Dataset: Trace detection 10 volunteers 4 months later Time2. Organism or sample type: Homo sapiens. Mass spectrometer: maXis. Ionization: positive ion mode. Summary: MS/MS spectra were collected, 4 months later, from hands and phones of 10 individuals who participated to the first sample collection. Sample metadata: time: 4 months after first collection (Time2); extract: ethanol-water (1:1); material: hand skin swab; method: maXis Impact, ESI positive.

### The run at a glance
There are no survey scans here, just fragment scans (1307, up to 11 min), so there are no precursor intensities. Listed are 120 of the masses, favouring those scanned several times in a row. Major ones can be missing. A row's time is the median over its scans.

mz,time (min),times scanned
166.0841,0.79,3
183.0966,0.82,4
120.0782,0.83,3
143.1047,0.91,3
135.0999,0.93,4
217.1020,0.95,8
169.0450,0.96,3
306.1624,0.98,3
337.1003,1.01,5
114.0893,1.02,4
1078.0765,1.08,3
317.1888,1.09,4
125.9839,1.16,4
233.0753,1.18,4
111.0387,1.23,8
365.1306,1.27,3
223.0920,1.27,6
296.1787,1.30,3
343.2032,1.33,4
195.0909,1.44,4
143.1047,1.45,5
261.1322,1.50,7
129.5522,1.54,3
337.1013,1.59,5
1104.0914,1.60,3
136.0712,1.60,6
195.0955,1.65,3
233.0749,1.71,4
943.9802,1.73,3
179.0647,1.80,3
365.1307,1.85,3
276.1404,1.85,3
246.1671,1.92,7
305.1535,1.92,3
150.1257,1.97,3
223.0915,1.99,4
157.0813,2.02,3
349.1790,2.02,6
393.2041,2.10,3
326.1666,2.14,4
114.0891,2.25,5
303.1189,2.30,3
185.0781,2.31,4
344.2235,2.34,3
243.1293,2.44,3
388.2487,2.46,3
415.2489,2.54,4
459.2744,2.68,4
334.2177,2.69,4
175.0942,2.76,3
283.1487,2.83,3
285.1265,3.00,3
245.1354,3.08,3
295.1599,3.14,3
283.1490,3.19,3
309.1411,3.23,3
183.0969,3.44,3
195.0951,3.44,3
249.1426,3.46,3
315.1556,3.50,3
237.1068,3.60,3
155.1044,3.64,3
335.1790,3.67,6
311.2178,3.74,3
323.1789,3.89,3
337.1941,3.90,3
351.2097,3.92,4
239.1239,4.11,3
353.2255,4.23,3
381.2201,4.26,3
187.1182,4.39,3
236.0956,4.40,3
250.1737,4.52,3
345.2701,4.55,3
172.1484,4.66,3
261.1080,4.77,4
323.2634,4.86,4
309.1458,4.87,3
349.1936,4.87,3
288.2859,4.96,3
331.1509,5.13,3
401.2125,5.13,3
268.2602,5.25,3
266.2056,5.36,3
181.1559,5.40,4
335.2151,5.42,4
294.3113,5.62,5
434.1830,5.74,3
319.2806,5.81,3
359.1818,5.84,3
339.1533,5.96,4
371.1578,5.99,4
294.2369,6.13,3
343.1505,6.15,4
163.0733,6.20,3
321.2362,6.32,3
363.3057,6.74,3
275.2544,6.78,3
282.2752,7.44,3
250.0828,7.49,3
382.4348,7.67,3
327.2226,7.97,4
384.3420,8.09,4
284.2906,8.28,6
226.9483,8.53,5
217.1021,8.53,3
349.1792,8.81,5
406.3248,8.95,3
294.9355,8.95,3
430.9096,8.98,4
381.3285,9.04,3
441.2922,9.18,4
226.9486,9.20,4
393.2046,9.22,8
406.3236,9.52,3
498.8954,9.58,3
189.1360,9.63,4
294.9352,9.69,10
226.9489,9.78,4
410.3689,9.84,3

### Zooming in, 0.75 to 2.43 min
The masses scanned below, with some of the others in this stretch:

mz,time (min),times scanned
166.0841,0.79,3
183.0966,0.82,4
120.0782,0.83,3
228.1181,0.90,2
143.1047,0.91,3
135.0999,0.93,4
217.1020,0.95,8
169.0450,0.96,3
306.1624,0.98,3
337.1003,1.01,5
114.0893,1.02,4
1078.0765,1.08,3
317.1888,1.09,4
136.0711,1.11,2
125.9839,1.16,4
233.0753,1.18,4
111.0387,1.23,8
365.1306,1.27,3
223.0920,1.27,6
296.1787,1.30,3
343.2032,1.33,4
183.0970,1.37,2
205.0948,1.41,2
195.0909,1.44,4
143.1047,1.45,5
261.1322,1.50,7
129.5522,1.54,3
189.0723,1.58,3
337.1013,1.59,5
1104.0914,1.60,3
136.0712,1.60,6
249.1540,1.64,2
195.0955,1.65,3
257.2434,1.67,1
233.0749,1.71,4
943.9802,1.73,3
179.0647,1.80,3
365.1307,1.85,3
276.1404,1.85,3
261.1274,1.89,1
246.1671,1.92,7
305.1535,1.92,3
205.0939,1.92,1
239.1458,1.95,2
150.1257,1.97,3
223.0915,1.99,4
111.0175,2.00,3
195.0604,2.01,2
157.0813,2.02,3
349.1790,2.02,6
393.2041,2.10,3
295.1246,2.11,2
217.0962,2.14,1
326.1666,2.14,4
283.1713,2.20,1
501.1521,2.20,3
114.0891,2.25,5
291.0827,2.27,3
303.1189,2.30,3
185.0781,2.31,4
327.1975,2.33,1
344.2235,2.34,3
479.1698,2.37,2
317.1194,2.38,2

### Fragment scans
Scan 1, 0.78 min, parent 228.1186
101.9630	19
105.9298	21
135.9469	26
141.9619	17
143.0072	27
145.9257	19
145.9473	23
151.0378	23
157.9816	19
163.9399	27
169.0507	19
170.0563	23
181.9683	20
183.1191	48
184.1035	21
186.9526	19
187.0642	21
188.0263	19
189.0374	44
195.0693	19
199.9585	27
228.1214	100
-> Tentative composition C9H19NNaO4+. This ion alone may not settle the call. Some main peaks are unassigned, so the spectrum may be mixed.

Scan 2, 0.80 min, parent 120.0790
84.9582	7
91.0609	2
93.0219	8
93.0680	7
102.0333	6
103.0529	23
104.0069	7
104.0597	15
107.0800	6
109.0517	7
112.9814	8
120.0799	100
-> Tentative composition C8H10N+. May be an in-source fragment.

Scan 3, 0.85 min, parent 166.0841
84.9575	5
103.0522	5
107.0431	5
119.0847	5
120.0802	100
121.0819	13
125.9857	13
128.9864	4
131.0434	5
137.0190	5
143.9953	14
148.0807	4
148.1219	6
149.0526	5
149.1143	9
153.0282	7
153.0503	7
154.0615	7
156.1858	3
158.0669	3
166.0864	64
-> Tentative composition C9H12NO2+. This scan alone may not settle the call.
Peak formulas, by exact mass: m/z 166.0864 precursor; m/z 120.0802 C8H10N+

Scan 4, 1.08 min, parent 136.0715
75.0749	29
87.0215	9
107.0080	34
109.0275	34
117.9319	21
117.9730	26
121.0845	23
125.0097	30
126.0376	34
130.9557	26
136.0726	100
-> Tentative composition C6H11NNaO+. This ion alone may not settle the call.

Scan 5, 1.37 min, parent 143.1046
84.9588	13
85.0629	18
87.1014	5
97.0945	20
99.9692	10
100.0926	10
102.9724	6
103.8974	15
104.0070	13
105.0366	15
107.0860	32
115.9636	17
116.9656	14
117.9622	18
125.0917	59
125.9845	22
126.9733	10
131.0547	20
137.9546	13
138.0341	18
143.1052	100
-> The ion is C8H15O2+. This scan alone may not settle the call.

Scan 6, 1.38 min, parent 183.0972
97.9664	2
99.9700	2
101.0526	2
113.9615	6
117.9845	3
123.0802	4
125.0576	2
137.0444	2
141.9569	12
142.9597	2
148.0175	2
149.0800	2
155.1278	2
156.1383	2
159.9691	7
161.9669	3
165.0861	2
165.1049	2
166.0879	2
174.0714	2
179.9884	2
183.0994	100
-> Tentative composition C6H11N6O+. This spectrum alone may not be enough to confirm it.

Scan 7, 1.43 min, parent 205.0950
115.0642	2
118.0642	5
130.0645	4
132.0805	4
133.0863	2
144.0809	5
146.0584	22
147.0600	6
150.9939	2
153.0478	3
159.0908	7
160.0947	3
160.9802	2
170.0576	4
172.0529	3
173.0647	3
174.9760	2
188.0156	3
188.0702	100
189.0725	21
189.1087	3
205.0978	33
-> Likely Tryptophan, NC(Cc1c[nH]c2ccccc12)C(=O)O (C11H12N2O2, [M+H]+). Class: Indoles and derivatives.
Peak formulas, by exact mass: m/z 205.0978 precursor; m/z 188.0702 C11H10NO2+; m/z 159.0908 C10H11N2+ tryptophan immonium; m/z 146.0584 C9H8NO+; m/z 144.0809 C10H10N+; m/z 132.0805 C9H10N+ (piece *Cc1c[nH]c2ccccc12); m/z 130.0645 C9H8N+ indolylmethyl (quinolinium); m/z 118.0642 C8H8N+ (piece *c1c[nH]c2ccccc12)
Ranked candidates for C11H12N2O2 [M+H]+: Tryptophan, NC(Cc1c[nH]c2ccccc12)C(=O)O (0.82); something else (0.18)

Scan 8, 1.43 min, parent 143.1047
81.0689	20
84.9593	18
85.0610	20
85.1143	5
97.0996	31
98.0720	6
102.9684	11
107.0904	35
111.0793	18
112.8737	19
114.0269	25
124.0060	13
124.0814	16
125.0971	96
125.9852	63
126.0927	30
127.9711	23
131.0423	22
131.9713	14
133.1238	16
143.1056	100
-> Tentative composition C8H15O2+. This scan alone may not settle the call. Some main peaks are unassigned, so the spectrum may be mixed.

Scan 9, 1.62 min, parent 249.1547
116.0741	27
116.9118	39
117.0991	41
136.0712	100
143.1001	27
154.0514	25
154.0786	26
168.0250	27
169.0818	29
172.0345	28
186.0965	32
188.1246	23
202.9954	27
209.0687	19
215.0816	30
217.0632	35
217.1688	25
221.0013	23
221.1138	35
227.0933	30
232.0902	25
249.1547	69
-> Tentative composition C12H22N2NaO2+. This scan alone may not settle the call. Some main peaks are unassigned, so the spectrum may be mixed.

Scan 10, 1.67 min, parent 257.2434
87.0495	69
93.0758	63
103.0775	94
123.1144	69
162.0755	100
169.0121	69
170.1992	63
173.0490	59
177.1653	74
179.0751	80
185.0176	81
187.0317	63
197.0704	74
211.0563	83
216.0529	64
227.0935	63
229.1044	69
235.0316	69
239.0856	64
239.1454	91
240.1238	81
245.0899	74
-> Tentative composition C16H33O2+. This scan alone may not settle the call. Some main peaks are unassigned, so the spectrum may be mixed.

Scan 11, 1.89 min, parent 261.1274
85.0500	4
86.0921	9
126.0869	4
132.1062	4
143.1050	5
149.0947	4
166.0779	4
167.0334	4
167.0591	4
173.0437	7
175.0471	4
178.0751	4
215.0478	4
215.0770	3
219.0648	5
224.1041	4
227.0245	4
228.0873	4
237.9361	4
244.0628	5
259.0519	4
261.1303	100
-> Tentative composition C10H22NaO6+. This ion alone may not settle the call.

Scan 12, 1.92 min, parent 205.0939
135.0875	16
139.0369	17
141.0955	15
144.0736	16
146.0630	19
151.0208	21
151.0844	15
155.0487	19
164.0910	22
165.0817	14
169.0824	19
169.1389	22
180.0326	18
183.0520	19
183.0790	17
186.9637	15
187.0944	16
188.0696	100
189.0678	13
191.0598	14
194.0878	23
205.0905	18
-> Tentative composition C11H13N2O2+. This scan alone may not settle the call. Some main peaks are unassigned, so the spectrum may be mixed.

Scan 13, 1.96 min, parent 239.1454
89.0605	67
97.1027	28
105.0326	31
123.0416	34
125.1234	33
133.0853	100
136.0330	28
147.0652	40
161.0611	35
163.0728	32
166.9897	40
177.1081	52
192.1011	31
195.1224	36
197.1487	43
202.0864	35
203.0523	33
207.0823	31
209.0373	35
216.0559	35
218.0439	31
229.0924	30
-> Tentative composition C10H23O6+. This scan alone may not settle the call. Some main peaks are unassigned, so the spectrum may be mixed.

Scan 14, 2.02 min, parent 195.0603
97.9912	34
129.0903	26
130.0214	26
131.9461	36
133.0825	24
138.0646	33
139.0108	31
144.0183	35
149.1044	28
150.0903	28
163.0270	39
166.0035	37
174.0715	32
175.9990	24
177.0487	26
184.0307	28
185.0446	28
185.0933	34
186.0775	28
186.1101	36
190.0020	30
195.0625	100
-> Tentative composition C8H12NaO4+. This ion alone may not settle the call. Some main peaks are unassigned, so the spectrum may be mixed.

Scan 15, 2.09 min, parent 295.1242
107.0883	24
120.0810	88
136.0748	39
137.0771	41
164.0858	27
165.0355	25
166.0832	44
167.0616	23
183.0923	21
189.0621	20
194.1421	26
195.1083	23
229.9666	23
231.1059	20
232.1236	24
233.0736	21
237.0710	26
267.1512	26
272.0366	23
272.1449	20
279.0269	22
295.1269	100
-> Tentative composition C14H19N2O5+. This scan alone may not settle the call.

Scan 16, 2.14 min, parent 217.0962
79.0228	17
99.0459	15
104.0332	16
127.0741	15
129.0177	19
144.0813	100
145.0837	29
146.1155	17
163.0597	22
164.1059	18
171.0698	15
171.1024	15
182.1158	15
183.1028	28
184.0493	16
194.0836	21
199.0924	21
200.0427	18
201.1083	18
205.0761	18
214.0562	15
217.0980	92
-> Tentative composition C12H13N2O2+. This scan alone may not settle the call. Some main peaks are unassigned, so the spectrum may be mixed.

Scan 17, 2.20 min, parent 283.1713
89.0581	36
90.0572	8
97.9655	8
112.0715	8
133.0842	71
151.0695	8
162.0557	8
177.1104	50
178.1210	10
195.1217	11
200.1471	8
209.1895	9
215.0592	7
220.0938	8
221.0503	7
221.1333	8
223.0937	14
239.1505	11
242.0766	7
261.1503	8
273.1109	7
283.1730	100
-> [M+H]+ of C12H26O7; a weak lead is Hexaethylene glycol, OCCOCCOCCOCCOCCOCCO or something close to it. This scan alone may not settle the call.
Peak formulas, by exact mass: m/z 283.1730 precursor; m/z 239.1505 C10H23O6+; m/z 195.1217 C8H19O5+; m/z 177.1104 C8H17O4+; m/z 133.0842 C6H13O3+; m/z 89.0581 C4H9O2+
Ranked candidates for C12H26O7 [M+H]+: Hexaethylene glycol, OCCOCCOCCOCCOCCOCCO (0.40); something else (0.60)

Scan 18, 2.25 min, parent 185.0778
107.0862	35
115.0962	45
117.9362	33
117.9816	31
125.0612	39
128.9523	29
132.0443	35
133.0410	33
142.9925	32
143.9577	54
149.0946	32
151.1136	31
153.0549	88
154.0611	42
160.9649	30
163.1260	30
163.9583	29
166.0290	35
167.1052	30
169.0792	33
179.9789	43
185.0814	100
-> The ion is C9H13O4+. This scan alone may not settle the call. Some main peaks are unassigned, so the spectrum may be mixed.

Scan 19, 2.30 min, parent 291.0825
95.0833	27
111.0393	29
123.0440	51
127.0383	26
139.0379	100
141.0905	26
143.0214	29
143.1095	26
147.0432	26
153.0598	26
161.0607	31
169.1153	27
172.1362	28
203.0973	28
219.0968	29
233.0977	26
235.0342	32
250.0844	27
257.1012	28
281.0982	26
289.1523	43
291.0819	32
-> Tentative composition C15H15O6+. This scan alone may not settle the call. Some main peaks are unassigned, so the spectrum may be mixed.

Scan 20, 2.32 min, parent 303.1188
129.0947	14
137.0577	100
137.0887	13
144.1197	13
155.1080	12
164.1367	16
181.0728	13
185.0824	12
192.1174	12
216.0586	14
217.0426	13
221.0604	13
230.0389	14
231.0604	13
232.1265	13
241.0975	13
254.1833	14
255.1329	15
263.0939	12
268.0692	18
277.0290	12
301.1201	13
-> Tentative composition C17H19O5+. This scan alone may not settle the call. Some main peaks are unassigned, so the spectrum may be mixed.

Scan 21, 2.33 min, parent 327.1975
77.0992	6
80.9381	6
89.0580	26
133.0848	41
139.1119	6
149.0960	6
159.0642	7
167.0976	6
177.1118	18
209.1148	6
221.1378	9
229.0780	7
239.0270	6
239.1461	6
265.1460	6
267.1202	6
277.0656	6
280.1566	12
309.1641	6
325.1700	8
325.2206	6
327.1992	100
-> Tentative composition C14H31O8+. This scan alone may not settle the call.

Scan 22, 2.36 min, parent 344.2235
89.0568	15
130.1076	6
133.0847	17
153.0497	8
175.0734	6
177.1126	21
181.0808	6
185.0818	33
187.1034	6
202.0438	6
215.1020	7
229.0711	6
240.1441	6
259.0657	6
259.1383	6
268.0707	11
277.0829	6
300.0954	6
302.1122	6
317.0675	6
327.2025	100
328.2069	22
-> Likely heptaethylene glycol, OCCOCCOCCOCCOCCOCCOCCO (C14H30O8, [M+NH4]+). This scan alone may not settle the call.
Peak formulas, by exact mass: m/z 327.2025 C14H31O8+; m/z 240.1441 C9H22NO6+; m/z 185.0818 C9H13O4+; m/z 177.1126 C8H17O4+ (piece *CCOCCOCCOCCO); m/z 175.0734 C11H11O2+; m/z 133.0847 C6H13O3+ (piece *CCOCCOCCO)
Ranked candidates for C14H30O8 [M+NH4]+: heptaethylene glycol, OCCOCCOCCOCCOCCOCCOCCO (0.77); something else (0.23)

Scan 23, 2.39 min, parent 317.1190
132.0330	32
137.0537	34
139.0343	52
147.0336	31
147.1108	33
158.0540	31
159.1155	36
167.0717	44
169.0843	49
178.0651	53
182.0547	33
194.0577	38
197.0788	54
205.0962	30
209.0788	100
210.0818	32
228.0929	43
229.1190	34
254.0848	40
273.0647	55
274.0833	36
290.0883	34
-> Tentative composition C14H21O8+. This scan alone may not settle the call. Some main peaks are unassigned, so the spectrum may be mixed.

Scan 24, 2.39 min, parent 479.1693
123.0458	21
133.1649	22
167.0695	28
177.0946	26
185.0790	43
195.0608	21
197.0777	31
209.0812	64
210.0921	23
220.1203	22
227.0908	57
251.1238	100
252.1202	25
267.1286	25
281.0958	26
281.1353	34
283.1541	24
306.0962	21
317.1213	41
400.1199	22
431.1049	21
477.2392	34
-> Tentative composition C20H31O13+. This scan alone may not settle the call.

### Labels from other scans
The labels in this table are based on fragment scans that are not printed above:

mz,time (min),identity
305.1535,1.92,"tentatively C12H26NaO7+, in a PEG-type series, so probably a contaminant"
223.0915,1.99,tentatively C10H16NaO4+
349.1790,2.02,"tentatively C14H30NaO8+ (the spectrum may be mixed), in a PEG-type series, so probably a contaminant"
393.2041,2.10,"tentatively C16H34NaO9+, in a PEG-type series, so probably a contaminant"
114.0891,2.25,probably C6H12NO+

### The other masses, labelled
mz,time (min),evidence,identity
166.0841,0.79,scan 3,tentatively C9H12NO2+
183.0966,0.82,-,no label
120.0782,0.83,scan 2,tentatively C8H10N+
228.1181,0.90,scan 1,tentatively C9H19NNaO4+ (the spectrum may be mixed)
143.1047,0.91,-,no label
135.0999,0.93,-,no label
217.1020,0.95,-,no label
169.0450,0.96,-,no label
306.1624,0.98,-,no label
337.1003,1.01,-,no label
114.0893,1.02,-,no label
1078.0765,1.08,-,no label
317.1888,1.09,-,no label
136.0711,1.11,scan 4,tentatively C6H11NNaO+
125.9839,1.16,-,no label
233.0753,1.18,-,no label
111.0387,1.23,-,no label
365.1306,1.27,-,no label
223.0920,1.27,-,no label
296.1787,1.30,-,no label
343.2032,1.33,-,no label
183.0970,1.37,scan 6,tentatively C6H11N6O+
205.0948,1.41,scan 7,"likely Tryptophan, C11H12N2O2 [M+H]+"
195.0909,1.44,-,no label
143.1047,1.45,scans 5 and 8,probably C8H15O2+
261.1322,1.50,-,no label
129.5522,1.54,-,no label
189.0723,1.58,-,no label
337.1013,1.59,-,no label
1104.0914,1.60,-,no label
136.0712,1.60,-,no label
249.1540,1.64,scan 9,tentatively C12H22N2NaO2+ (the spectrum may be mixed)
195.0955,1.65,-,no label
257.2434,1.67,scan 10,tentatively C16H33O2+ (the spectrum may be mixed)
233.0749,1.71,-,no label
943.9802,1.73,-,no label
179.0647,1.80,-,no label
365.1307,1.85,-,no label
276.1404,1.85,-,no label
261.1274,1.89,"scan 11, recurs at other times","tentatively C10H22NaO6+ (perhaps background, or a peak's tail)"
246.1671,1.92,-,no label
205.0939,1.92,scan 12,tentatively C11H13N2O2+ (the spectrum may be mixed)
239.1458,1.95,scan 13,"tentatively C10H23O6+ (the spectrum may be mixed), in a PEG-type series, so probably a contaminant"
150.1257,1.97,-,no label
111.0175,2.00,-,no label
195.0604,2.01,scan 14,tentatively C8H12NaO4+ (the spectrum may be mixed)
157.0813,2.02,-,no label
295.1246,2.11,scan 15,tentatively C14H19N2O5+
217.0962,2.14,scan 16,tentatively C12H13N2O2+ (the spectrum may be mixed)
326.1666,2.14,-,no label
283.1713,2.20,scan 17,"tentatively Hexaethylene glycol or an isomer, C12H26O7 [M+H]+, usually a lab contaminant"
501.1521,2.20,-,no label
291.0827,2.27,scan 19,tentatively C15H15O6+ (the spectrum may be mixed)
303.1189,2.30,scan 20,tentatively C17H19O5+ (the spectrum may be mixed)
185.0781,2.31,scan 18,probably C9H13O4+ (the spectrum may be mixed)
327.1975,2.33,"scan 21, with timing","probably [M+H]+ of the molecule that gives 344.2235 (likely heptaethylene glycol), usually a lab contaminant"
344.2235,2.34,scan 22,"likely heptaethylene glycol, C14H30O8 [M+NH4]+, usually a lab contaminant"
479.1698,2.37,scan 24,tentatively C20H31O13+
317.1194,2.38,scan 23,tentatively C14H21O8+ (the spectrum may be mixed)

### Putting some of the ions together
- At 2.34 min, 2 masses probably come from one molecule, likely heptaethylene glycol (C14H30O8), usually a lab contaminant: 344.2235 [M+NH4]+ and 327.1975 [M+H]+.